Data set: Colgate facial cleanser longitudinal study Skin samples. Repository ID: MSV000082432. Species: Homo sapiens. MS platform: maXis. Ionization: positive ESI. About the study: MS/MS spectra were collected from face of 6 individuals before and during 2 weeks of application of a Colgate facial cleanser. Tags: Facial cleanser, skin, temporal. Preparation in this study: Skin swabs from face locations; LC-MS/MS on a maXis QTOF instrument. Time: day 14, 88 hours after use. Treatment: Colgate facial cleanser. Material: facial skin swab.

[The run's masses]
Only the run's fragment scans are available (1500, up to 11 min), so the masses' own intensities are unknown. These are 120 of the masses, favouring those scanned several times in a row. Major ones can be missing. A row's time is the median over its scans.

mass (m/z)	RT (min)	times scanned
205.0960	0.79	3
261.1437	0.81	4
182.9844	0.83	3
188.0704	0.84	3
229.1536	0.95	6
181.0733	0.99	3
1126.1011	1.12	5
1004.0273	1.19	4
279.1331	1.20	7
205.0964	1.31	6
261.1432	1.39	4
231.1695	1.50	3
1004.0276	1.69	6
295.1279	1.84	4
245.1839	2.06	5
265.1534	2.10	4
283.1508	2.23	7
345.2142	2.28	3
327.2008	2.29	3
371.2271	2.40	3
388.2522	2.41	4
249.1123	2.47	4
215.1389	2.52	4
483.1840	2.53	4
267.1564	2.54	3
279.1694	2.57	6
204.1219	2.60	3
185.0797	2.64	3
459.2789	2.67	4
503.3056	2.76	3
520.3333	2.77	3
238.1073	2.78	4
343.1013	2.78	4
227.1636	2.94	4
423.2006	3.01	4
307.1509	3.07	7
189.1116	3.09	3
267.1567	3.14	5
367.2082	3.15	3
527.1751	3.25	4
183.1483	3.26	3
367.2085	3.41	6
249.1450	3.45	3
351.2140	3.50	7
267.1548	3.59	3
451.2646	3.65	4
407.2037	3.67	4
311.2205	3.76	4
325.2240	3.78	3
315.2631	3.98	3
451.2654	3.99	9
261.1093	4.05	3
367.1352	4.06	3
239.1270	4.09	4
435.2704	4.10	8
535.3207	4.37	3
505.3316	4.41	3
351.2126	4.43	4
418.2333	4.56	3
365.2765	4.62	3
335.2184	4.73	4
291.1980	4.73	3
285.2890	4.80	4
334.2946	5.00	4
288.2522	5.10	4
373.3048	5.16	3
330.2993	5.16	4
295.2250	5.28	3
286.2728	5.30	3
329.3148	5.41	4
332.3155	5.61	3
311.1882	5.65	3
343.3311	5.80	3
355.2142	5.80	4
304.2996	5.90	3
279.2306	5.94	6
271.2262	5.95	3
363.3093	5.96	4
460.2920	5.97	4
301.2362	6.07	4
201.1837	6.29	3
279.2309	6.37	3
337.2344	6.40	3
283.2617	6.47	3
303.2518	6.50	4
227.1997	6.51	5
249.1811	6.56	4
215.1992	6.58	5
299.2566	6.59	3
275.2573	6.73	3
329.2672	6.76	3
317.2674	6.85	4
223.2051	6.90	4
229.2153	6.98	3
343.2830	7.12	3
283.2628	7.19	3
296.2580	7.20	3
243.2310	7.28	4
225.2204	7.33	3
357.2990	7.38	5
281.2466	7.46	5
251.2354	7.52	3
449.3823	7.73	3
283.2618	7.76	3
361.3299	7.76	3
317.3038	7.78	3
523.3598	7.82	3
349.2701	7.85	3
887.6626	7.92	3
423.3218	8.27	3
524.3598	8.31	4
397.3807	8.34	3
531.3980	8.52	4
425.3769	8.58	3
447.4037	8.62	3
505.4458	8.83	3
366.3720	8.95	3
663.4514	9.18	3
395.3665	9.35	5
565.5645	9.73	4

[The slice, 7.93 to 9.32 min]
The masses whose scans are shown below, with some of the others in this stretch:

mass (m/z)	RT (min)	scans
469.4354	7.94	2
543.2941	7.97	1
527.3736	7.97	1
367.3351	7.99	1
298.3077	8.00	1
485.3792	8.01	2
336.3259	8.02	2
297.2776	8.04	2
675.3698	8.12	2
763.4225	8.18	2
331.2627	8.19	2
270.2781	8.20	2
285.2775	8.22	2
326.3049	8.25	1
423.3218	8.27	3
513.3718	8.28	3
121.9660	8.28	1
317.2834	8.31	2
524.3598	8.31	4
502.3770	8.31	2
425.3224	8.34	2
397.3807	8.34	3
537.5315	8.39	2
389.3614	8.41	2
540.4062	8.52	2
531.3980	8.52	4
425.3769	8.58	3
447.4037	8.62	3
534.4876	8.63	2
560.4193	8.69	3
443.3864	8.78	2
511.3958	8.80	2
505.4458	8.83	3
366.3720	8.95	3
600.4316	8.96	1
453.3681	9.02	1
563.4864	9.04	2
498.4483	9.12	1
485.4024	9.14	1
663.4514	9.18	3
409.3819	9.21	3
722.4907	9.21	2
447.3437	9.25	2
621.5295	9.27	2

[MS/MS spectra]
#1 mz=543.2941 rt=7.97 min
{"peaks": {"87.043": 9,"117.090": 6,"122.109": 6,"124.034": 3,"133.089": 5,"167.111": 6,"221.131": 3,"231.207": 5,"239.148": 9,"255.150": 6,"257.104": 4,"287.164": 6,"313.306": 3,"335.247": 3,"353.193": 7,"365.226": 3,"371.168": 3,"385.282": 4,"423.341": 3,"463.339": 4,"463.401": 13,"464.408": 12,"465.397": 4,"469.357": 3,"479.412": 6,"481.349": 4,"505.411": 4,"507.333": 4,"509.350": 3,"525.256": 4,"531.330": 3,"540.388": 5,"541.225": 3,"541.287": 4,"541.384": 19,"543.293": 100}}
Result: Mass differences fit SO3 to 463.339. By mass alone: 87.043 C4H7O2+. No formula scored well. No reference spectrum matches.

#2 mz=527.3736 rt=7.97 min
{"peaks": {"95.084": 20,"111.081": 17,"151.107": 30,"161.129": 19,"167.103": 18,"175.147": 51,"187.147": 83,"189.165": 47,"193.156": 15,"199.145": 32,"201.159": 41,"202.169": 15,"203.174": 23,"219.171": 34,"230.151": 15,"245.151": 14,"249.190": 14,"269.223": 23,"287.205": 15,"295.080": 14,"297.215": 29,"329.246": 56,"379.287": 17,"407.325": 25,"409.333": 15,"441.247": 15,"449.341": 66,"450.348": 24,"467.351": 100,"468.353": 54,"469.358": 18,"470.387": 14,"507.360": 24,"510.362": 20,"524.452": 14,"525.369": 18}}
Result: Best ion formula, uncertain: C33H51O5+. Some main peaks are unassigned, so the spectrum may be mixed.

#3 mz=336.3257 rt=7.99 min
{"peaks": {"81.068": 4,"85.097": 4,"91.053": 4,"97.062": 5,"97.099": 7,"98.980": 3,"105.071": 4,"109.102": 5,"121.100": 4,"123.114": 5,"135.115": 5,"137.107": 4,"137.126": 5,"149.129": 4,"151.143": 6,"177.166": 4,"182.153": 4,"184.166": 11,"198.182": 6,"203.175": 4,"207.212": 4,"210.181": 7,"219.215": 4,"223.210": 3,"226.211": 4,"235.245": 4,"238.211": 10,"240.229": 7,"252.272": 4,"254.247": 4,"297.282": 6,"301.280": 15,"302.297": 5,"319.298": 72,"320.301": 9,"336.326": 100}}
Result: Best ion formula, uncertain: C22H42NO+.
Annotated peaks: 105.071 = C8H9+ | 109.102 = C8H13+ | 121.100 = C9H13+ | 182.153 = C11H20NO+ | 207.212 = C15H27+ | 254.247 = C16H32NO+ (loss of C6H10) | 319.298 = C22H39O+ (loss of NH3) | 336.326 = precursor

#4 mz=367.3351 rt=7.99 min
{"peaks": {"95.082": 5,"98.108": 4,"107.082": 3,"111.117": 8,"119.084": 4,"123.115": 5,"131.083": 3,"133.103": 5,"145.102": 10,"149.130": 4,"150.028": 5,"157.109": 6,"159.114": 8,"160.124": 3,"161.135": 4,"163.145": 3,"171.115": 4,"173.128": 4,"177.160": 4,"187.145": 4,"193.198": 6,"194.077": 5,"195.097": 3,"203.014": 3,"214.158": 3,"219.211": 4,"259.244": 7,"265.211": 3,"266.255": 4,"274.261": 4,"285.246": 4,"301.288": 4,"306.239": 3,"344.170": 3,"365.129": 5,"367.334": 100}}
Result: Best ion formula, uncertain: C27H43+.

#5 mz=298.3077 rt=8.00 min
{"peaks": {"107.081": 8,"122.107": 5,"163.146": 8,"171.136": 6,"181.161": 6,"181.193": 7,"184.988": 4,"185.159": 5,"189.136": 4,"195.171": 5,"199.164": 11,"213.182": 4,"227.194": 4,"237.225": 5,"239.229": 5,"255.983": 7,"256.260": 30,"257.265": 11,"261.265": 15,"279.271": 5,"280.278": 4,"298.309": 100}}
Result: Best ion formula, uncertain: C19H40NO+. A better scan would help confirm this.

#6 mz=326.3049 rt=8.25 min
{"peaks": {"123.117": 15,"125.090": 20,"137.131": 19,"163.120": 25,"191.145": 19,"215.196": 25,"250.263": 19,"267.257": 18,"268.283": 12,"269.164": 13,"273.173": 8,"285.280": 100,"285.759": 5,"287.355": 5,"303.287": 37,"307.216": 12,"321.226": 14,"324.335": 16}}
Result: Composition C20H40NO2+; not identified further. Some main peaks are unassigned, so the spectrum may be mixed.

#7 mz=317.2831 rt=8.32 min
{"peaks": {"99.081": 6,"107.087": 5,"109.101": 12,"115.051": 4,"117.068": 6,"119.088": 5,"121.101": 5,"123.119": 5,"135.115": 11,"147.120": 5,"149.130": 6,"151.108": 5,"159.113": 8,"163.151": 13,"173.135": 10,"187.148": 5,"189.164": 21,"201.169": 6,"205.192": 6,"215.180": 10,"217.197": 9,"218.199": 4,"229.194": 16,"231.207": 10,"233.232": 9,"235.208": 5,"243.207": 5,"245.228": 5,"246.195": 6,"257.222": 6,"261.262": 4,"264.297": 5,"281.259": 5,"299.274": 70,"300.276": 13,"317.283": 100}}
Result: Composition C22H37O+; not identified further.
Annotated peaks: 99.081 = C6H11O+ | 109.101 = C8H13+ | 121.101 = C9H13+ | 135.115 = C10H15+ | 187.148 = C14H19+ | 189.164 = C14H21+ | 215.180 = C16H23+ | 229.194 = C17H25+ (loss of C5H12O) | 245.228 = C18H29+ (loss of C4H8O) | 299.274 = C22H35+ (loss of H2O) | 317.283 = precursor

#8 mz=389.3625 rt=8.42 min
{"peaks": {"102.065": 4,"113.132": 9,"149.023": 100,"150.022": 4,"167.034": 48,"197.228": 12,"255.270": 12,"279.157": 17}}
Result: Best ion formula, uncertain: C23H49O4+.

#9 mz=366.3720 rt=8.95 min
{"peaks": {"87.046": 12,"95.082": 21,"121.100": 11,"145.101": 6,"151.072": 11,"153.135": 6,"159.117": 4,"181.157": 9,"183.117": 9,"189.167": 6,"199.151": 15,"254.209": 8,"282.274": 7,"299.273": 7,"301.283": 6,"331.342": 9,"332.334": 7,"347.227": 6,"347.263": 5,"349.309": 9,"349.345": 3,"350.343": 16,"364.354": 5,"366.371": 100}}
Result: Best ion formula, uncertain: C24H48NO+. A better scan would help confirm this.

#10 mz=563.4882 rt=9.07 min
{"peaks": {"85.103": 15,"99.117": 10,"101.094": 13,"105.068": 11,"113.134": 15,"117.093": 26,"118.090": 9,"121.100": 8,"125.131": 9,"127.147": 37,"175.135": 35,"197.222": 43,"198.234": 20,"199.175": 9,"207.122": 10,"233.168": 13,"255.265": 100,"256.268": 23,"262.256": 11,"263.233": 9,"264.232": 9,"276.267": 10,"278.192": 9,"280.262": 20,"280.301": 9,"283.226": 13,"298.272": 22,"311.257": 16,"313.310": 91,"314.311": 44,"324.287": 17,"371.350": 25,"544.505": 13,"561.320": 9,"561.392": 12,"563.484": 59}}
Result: Composition C32H67O7+; not identified further. A better scan would help confirm this. Some main peaks are unassigned, so the spectrum may be mixed.

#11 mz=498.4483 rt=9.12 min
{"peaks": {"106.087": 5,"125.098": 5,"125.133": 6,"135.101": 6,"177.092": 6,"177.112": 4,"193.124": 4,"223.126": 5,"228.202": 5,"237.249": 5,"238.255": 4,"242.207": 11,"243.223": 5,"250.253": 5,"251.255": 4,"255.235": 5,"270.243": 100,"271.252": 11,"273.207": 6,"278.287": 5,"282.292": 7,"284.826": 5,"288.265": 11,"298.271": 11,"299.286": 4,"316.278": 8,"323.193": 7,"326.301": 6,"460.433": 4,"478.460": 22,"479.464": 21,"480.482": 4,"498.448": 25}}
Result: Composition C30H60NO4+; not identified further. A better scan would help confirm this.
Annotated peaks: 106.087 = C4H12NO2+ | 125.133 = C9H17+ | 135.101 = C6H15O3+ | 250.253 = C17H32N+ | 270.243 = C16H32NO2+ | 273.207 = C15H29O4+ | 460.433 = C27H58NO4+ (loss of C3H2) | 498.448 = precursor

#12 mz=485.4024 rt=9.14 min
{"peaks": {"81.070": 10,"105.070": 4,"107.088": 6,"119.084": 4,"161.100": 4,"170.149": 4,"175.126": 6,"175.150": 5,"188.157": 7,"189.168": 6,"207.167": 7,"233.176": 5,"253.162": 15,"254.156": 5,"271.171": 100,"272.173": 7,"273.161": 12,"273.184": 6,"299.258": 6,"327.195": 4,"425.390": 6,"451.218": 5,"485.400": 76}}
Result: By mass alone: 81.070 C6H9+. Formula candidates: C29H57O3S+ 0.14. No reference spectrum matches.

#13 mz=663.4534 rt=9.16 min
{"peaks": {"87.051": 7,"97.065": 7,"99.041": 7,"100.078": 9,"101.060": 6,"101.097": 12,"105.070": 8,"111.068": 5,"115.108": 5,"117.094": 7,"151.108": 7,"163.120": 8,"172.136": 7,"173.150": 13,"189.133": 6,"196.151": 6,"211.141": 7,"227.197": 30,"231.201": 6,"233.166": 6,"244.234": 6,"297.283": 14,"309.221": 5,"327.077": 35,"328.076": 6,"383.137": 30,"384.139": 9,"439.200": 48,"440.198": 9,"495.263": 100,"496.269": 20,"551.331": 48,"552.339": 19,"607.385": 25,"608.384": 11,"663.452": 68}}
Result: [M+H]+ of C42H63O4P; best candidate, uncertain: Tris(2,4-di-tert-butylphenyl)phosphate, CC(C)(C)c1ccc(OP(=O)(Oc2ccc(C(C)(C)C)cc2C(C)(C)C)Oc2ccc(C(C)(C)C)cc2C(C)(C)C)c(C(C)(C)C)c1. Class: Organic phosphoric acids and derivatives.
Candidates for C42H63O4P [M+H]+, with the chance of each: Tris(2,4-di-tert-butylphenyl)phosphate, CC(C)(C)c1ccc(OP(=O)(Oc2ccc(C(C)(C)C)cc2C(C)(C)C)Oc2ccc(C(C)(C)C)cc2C(C)(C)C)c(C(C)(C)C)c1 52% | tris(2,6-ditert-butylphenyl) phosphate, CC(C)(C)c1cccc(C(C)(C)C)c1OP(=O)(Oc1c(C(C)(C)C)cccc1C(C)(C)C)Oc1c(C(C)(C)C)cccc1C(C)(C)C 5% | tris(2,5-ditert-butylphenyl) phosphate, CC(C)(C)c1ccc(C(C)(C)C)c(OP(=O)(Oc2cc(C(C)(C)C)ccc2C(C)(C)C)Oc2cc(C(C)(C)C)ccc2C(C)(C)C)c1 3% | something else 40%
Annotated peaks: 97.065 = C6H9O+ | 101.097 = C6H13O+ | 105.070 = C8H9+ | 309.221 = C22H29O+ | 327.077 = C18H16O4P+ | 383.137 = C22H24O4P+ | 439.200 = C26H32O4P+ | 495.263 = C30H40O4P+ | 551.331 = C34H48O4P+ | 607.385 = C38H56O4P+ (loss of C4H8) | 663.452 = precursor

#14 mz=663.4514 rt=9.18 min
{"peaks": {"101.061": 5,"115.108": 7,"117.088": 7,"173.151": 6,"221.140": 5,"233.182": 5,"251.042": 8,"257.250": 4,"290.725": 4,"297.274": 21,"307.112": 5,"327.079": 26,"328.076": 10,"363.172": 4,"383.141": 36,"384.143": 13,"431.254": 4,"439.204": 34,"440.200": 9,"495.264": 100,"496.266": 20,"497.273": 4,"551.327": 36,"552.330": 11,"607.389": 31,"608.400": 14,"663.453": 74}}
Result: Likely Tris(2,4-di-tert-butylphenyl)phosphate, CC(C)(C)c1ccc(OP(=O)(Oc2ccc(C(C)(C)C)cc2C(C)(C)C)Oc2ccc(C(C)(C)C)cc2C(C)(C)C)c(C(C)(C)C)c1 (C42H63O4P, [M+H]+). Class: Organic phosphoric acids and derivatives.
Candidates for C42H63O4P [M+H]+, with the chance of each: Tris(2,4-di-tert-butylphenyl)phosphate, CC(C)(C)c1ccc(OP(=O)(Oc2ccc(C(C)(C)C)cc2C(C)(C)C)Oc2ccc(C(C)(C)C)cc2C(C)(C)C)c(C(C)(C)C)c1 80% | something else 20%
Annotated peaks: 307.112 = C23H15O+ | 383.141 = C22H24O4P+ | 439.204 = C26H32O4P+ | 495.264 = C30H40O4P+ | 551.327 = C34H48O4P+ | 607.389 = C38H56O4P+ (loss of C4H8) | 663.453 = precursor

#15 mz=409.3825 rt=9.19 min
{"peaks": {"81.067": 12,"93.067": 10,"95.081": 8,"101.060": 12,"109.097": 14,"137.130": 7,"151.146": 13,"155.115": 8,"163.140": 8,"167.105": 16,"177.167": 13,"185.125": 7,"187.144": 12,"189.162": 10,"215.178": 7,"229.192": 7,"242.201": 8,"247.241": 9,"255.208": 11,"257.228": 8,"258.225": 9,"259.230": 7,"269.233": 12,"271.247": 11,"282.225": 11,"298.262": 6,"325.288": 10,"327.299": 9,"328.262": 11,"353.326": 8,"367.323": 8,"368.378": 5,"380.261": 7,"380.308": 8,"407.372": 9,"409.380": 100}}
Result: Best ion formula, uncertain: C30H49+. A better scan would help confirm this. Some main peaks are unassigned, so the spectrum may be mixed.

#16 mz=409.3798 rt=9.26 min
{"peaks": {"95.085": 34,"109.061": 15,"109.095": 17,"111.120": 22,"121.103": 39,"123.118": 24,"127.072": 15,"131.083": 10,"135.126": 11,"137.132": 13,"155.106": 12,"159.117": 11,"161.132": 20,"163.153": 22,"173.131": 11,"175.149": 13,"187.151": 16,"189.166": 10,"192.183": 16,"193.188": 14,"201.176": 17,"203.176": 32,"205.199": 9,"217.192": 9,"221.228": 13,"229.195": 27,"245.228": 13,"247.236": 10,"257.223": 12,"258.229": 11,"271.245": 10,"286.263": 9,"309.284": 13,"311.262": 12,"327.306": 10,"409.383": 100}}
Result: Best ion formula, uncertain: C30H49+. A better scan would help confirm this.

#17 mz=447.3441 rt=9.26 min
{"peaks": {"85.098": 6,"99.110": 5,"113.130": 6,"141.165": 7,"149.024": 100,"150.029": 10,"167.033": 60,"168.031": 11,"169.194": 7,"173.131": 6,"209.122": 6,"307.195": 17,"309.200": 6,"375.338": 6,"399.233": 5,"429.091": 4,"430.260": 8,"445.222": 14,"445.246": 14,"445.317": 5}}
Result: Likely formula C28H46O4 ([M+H]+, ion C28H47O4+). A better scan would help confirm this.
Annotated peaks: 141.165 = C10H21+ | 149.024 = C8H5O3+ | 167.033 = C8H7O4+ | 169.194 = C12H25+

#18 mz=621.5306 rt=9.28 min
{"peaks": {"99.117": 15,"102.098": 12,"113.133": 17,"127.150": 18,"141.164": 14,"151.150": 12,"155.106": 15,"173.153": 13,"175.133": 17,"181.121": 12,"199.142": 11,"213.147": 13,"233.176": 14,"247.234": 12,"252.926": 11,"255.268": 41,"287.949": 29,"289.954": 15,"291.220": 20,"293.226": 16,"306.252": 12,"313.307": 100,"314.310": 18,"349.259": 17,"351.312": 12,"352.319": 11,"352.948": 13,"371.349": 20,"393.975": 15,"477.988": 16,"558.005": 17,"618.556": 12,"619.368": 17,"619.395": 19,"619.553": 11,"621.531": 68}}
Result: Best ion formula, uncertain: C35H73O8+. A better scan would help confirm this.

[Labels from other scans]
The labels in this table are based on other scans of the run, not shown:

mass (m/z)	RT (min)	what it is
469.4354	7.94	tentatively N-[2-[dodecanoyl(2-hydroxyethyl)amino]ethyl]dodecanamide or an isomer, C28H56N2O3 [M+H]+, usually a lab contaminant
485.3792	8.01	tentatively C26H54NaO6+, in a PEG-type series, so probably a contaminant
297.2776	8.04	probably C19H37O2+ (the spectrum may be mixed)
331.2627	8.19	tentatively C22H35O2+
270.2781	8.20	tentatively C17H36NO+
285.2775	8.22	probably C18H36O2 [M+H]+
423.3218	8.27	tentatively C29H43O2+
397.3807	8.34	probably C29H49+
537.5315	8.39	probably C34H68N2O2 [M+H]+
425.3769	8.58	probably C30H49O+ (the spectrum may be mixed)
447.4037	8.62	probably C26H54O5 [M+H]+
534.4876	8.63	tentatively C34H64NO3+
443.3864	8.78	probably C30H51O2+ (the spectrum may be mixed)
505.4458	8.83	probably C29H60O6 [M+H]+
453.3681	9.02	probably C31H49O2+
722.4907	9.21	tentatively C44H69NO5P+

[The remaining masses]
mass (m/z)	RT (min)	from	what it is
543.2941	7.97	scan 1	unknown
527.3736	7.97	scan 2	tentatively C33H51O5+ (the spectrum may be mixed)
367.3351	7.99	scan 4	tentatively C27H43+
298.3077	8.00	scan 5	tentatively C19H40NO+
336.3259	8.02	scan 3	tentatively C22H42NO+
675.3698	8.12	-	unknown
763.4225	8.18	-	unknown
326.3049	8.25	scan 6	probably C20H40NO2+ (the spectrum may be mixed)
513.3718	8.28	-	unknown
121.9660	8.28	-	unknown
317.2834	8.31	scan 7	C22H37O+
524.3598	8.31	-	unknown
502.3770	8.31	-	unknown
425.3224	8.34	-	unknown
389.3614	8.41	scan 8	tentatively C23H49O4+
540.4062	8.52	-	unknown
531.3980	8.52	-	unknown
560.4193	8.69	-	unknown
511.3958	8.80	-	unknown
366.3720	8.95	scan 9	tentatively C24H48NO+
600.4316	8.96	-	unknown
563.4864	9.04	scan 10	probably C32H67O7+ (the spectrum may be mixed)
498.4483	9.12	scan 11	probably C30H60NO4+
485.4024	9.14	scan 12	unknown
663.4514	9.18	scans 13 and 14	likely Tris(2,4-di-tert-butylphenyl)phosphate, C42H63O4P [M+H]+, usually a lab contaminant
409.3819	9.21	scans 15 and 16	tentatively C30H49+ (the spectrum may be mixed)
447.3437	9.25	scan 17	probably C28H46O4 [M+H]+
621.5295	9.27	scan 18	tentatively C35H73O8+